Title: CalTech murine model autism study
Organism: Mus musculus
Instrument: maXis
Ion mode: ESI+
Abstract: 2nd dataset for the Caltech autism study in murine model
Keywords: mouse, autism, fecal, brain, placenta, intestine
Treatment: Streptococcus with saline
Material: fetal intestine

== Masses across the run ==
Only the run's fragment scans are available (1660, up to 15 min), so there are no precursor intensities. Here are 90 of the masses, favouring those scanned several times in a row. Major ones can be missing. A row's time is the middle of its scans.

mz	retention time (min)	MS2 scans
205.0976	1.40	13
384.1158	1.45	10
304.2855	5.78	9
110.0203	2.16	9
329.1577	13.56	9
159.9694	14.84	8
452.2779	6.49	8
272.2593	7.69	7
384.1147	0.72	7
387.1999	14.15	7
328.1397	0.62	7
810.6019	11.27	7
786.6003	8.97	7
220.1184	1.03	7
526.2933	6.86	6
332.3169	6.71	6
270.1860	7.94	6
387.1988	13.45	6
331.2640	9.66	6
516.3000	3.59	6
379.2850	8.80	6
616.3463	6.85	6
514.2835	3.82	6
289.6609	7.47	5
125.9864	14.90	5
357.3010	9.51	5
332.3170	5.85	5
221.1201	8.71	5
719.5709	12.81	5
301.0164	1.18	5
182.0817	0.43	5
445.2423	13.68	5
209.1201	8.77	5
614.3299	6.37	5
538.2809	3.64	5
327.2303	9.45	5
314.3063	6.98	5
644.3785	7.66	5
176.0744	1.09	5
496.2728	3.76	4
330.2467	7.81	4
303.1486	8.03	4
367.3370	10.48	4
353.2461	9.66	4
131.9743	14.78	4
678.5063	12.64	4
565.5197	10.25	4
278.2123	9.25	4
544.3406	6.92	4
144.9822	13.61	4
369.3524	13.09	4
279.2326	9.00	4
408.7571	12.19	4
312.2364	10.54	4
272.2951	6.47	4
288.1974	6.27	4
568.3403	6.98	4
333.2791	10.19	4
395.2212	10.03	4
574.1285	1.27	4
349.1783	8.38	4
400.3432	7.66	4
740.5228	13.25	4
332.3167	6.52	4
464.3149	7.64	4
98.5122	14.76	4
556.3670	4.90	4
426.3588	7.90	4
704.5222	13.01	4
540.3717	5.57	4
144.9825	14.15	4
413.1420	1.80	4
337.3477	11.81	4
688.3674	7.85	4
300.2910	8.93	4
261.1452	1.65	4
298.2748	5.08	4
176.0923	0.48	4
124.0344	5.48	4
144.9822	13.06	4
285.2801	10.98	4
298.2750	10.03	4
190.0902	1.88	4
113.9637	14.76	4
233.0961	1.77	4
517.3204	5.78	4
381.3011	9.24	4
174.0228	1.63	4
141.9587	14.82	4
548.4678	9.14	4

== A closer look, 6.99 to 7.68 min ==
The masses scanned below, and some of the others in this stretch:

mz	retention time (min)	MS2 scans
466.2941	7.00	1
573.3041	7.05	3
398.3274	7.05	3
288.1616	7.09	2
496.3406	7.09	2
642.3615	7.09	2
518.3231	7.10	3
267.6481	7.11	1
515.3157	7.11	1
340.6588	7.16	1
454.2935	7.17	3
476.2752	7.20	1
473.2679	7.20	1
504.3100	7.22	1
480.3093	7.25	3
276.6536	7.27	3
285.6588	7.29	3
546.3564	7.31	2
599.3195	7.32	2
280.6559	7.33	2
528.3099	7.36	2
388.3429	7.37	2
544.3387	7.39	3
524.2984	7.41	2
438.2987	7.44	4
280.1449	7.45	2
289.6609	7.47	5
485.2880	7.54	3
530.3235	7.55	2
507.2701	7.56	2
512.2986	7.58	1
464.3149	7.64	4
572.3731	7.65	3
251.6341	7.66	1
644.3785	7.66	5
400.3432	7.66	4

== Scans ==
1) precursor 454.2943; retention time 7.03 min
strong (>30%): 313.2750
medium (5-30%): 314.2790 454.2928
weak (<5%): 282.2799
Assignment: Lipid: LPE 16:0 (C21H44NO7P, [M+H]+). The spectrum gives chain length, not branching or attachment site.
Assigned peaks: 313.2750: C19H37O3+ (C2H8NO4P lost) | 454.2928: C21H45NO7P+ precursor

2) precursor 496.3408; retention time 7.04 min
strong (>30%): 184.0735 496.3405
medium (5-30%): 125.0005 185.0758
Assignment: Ion formula C24H51NO7P+; adduct and structure open. Estimated probability 0.99. Likely class: Glycerophospholipids.
Assigned peaks: 125.0005: C2H6O4P+ | 184.0735: C5H15NO4P+ | 496.3405: C24H51NO7P+ precursor

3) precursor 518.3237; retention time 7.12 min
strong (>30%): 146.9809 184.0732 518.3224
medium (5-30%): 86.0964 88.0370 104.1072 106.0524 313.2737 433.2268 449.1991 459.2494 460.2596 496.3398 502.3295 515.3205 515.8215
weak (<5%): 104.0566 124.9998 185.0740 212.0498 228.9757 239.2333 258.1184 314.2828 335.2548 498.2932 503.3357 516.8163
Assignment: Ion formula C24H50NNaO7P+; adduct and structure open. Estimated probability 0.99. Likely class: Glycerophospholipids.
Assigned peaks: 86.0964: C5H12N+ | 104.1072: C5H14NO+ | 313.2737: C19H37O3+ | 335.2548: C19H36NaO3+ (C5H14NO4P lost) | 459.2494: C21H41NaO7P+ (C3H9N lost) | 518.3224: C24H50NNaO7P+ precursor

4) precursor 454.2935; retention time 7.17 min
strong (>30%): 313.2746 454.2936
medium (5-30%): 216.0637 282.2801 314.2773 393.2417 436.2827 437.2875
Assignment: Lipid: LPE 16:0 (C21H44NO7P, [M+H]+). Branching and the place of the chain on the backbone are not determined.
Assigned peaks: 216.0637: C5H15NO6P+ | 282.2801: C18H36NO+ (C3H9O6P lost) | 313.2746: C19H37O3+ (C2H8NO4P lost) | 393.2417: C19H38O6P+ (C2H7NO lost) | 436.2827: C21H43NO6P+ (H2O lost) | 454.2936: C21H45NO7P+ precursor

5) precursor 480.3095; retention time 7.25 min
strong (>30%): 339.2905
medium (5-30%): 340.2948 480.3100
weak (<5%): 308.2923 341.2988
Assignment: Fragments are those of a lysophosphatidylethanolamine. Mass fits LPE 18:1, C23H46NO7P, as [M+H]+.
Assigned peaks: 339.2905: C21H39O3+ (C2H8NO4P lost) | 480.3100: C23H47NO7P+ precursor

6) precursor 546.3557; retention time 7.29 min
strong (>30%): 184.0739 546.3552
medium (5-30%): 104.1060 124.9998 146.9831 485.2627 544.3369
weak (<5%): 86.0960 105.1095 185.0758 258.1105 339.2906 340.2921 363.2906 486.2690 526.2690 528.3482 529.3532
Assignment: Ion C28H53NO7P+, likely [M+H]+ of C28H52NO7P; structure open. Estimated probability 0.98. Likely class: Glycerophospholipids.
Assigned peaks: 124.9998: C2H6O4P+ | 184.0739: C5H15NO4P+ | 258.1105: C8H21NO6P+ | 339.2906: C21H39O3+ | 528.3482: C28H51NO6P+ (H2O lost) | 546.3552: C28H53NO7P+ precursor

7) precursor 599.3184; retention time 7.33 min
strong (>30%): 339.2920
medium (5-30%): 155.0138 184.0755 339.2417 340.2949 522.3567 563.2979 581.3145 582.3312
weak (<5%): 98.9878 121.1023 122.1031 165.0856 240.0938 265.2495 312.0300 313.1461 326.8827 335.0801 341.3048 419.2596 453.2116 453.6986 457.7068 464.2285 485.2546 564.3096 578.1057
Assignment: Likely the lipid LPI 18:1 (C27H51O12P, [M+H]+). Estimated probability 0.74.
Assigned peaks: 121.1023: C9H13+ | 339.2920: C21H39O3+ | 563.2979: C27H48O10P+ (2 H2O lost)

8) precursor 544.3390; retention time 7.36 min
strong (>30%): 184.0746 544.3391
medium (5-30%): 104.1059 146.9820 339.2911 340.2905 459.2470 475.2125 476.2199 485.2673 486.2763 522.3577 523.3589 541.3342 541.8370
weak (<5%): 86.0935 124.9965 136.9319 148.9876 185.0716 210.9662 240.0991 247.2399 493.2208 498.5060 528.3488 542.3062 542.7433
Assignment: Ion formula C26H52NNaO7P+; adduct and structure open. Estimated probability 0.95. Likely class: Glycerophospholipids.
Assigned peaks: 146.9820: C2H5NaO4P+ | 339.2911: C21H39O3+ | 459.2470: C21H41NaO7P+ (C5H11N lost) | 485.2673: C23H43NaO7P+ (C3H9N lost) | 544.3391: C26H52NNaO7P+ precursor

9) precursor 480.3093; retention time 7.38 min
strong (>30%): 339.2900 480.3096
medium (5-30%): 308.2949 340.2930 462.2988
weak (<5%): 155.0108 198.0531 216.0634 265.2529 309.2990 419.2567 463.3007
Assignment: Fragments are those of a lysophosphatidylethanolamine. Mass fits LPE 18:1, C23H46NO7P, as [M+H]+.
Assigned peaks: 216.0634: C5H15NO6P+ | 308.2949: C20H38NO+ (C3H9O6P lost) | 339.2900: C21H39O3+ (C2H8NO4P lost) | 419.2567: C21H40O6P+ (C2H7NO lost) | 462.2988: C23H45NO6P+ (H2O lost) | 480.3096: C23H47NO7P+ precursor

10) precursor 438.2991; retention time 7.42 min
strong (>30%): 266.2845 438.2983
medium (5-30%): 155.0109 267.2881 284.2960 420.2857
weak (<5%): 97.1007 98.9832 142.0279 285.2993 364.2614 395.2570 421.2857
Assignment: [M+H]+ of LPE O-16:1, C21H44NO6P; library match, given at the level the spectrum supports.
Assigned peaks: 97.1007: C7H13+ | 155.0109: C3H8O5P+ | 266.2845: C18H36N+ (C3H9O6P lost) | 284.2960: C18H38NO+ (C3H7O5P lost) | 364.2614: C18H39NO4P+ (C3H6O2 lost) | 438.2983: C21H45NO6P+ precursor

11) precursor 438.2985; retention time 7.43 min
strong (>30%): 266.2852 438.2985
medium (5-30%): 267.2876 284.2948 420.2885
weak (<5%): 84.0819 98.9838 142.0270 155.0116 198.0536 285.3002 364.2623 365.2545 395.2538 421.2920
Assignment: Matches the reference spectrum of LPE O-16:1: C21H44NO6P, ion [M+H]+. The chain is known only by its carbons and double bonds. Belongs to ether lysophosphatidylethanolamine.
Assigned peaks: 84.0819: C5H10N+ | 98.9838: H4O4P+ | 142.0270: C2H9NO4P+ | 155.0116: C3H8O5P+ | 198.0536: C5H13NO5P+ | 266.2852: C18H36N+ (C3H9O6P lost) | 284.2948: C18H38NO+ (C3H7O5P lost) | 364.2623: C18H39NO4P+ (C3H6O2 lost) | 420.2885: C21H43NO5P+ (H2O lost) | 438.2985: C21H45NO6P+ precursor

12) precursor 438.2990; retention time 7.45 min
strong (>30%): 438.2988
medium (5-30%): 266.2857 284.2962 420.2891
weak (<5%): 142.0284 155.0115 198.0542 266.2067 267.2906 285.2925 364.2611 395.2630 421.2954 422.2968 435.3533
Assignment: [M+H]+ of C21H44NO6P. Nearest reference: LPE O-16:1; the fit is partial. Class: ether lysophosphatidylethanolamine.
Assigned peaks: 155.0115: C3H8O5P+ | 266.2857: C18H36N+ (C3H9O6P lost) | 284.2962: C18H38NO+ (C3H7O5P lost) | 364.2611: C18H39NO4P+ (C3H6O2 lost) | 420.2891: C21H43NO5P+ (H2O lost) | 438.2988: C21H45NO6P+ precursor

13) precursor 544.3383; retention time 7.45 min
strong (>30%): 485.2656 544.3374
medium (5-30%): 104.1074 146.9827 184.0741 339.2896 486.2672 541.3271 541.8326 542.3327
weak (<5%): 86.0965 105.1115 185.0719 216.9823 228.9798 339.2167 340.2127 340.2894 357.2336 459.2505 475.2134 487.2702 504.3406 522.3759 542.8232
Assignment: Ion C26H52NNaO7P+, likely [M+Na]+ of C26H52NO7P; structure open. Estimated probability 0.96. Likely class: Glycerophospholipids.
Assigned peaks: 86.0965: C5H12N+ | 104.1074: C5H14NO+ | 146.9827: C2H5NaO4P+ | 485.2656: C23H43NaO7P+ (C3H9N lost) | 544.3374: C26H52NNaO7P+ precursor

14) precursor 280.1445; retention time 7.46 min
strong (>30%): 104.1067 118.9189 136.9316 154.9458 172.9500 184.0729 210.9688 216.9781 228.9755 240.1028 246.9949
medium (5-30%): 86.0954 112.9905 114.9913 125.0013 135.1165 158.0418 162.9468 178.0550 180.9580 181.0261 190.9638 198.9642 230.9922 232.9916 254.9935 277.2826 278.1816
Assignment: Low-mass fragments fit 135.1165 C10H15+. Formula: undetermined. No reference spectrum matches.

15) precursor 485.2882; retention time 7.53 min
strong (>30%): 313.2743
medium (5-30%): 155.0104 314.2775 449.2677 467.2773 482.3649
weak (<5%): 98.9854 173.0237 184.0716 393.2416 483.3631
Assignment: C22H45O9P, [M+H]+: LPG 16:0 or an isomer (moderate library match). The spectrum gives chain length, not branching or attachment site.
Assigned peaks: 155.0104: C3H8O5P+ | 313.2743: C19H37O3+ (C3H9O6P lost) | 393.2416: C19H38O6P+ (C3H8O3 lost) | 449.2677: C22H42O7P+ (2 H2O lost)

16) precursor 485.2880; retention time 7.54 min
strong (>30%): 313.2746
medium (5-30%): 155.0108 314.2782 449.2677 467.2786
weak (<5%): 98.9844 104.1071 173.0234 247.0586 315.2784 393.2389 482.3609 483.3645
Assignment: LPG 16:0, C22H45O9P, [M+H]+ (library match).
Assigned peaks: 155.0108: C3H8O5P+ | 247.0586: C6H16O8P+ | 313.2746: C19H37O3+ (C3H9O6P lost) | 449.2677: C22H42O7P+ (2 H2O lost)

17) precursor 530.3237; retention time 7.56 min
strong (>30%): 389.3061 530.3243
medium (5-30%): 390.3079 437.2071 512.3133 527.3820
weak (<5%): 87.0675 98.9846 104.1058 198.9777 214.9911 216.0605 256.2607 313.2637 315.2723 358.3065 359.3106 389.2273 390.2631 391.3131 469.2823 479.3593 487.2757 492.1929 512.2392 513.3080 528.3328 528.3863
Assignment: LPE 22:4, C27H48NO7P, [M+H]+; lysophosphatidylethanolamine by its class-specific fragments. Double-bond position and branching are not determined.
Assigned peaks: 98.9846: H4O4P+ | 389.3061: C25H41O3+ (C2H8NO4P lost) | 390.2631: C23H36NO4+ | 512.3133: C27H47NO6P+ (H2O lost) | 530.3243: C27H49NO7P+ precursor

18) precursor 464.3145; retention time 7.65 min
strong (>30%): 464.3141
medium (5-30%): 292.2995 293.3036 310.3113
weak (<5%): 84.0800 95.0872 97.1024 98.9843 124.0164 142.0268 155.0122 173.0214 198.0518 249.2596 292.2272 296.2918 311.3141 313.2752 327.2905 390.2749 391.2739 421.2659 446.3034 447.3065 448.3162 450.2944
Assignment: [M+H]+ of C23H46NO6P. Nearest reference: LPE O-18:2; the fit is partial.
Assigned peaks: 173.0214: C3H10O6P+ | 292.2995: C20H38N+ (C3H9O6P lost) | 310.3113: C20H40NO+ (C3H7O5P lost) | 446.3034: C23H45NO5P+ (H2O lost) | 464.3141: C23H47NO6P+ precursor

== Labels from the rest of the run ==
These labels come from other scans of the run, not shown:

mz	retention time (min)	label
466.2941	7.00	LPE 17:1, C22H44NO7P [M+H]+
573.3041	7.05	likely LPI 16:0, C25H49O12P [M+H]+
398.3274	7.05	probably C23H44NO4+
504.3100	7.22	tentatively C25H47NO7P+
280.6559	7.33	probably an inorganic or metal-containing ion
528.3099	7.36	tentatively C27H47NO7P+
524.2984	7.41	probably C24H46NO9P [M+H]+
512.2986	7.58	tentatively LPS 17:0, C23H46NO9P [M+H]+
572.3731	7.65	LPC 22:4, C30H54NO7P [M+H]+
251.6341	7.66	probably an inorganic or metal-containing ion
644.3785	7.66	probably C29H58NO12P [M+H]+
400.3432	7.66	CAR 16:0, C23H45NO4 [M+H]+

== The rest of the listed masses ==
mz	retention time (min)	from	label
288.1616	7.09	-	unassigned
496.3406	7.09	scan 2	C24H51NO7P+
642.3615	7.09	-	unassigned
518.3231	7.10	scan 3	C24H50NNaO7P+
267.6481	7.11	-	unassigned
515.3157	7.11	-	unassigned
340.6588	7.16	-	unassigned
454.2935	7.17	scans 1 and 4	LPE 16:0, C21H44NO7P [M+H]+
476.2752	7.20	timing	probably [M+Na]+ of the molecule that gives 454.2935 (LPE 16:0)
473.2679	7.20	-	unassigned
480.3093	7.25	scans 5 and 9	LPE 18:1, C23H46NO7P [M+H]+
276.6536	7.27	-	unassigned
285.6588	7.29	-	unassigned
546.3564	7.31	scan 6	probably C28H52NO7P [M+H]+
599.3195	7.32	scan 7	likely LPI 18:1, C27H51O12P [M+H]+
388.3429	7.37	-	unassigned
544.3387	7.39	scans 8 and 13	probably C26H52NO7P [M+Na]+
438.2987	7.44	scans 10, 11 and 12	putatively LPE O-16:1, C21H44NO6P [M+H]+
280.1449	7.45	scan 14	unassigned
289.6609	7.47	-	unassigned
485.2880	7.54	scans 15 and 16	putatively LPG 16:0, C22H45O9P [M+H]+
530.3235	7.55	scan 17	LPE 22:4, C27H48NO7P [M+H]+
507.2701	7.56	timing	probably [M+Na]+ of the molecule that gives 485.2880 (putatively LPG 16:0)
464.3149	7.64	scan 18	tentatively LPE O-18:2 or an isomer, C23H46NO6P [M+H]+

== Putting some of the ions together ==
- At 7.17 min, 2 masses probably come from one molecule, LPE 16:0 (C21H44NO7P): 454.2935 [M+H]+ and 476.2752 [M+Na]+.
- At 7.54 min, 2 masses probably come from one molecule, putatively LPG 16:0 (C22H45O9P): 485.2880 [M+H]+ and 507.2701 [M+Na]+.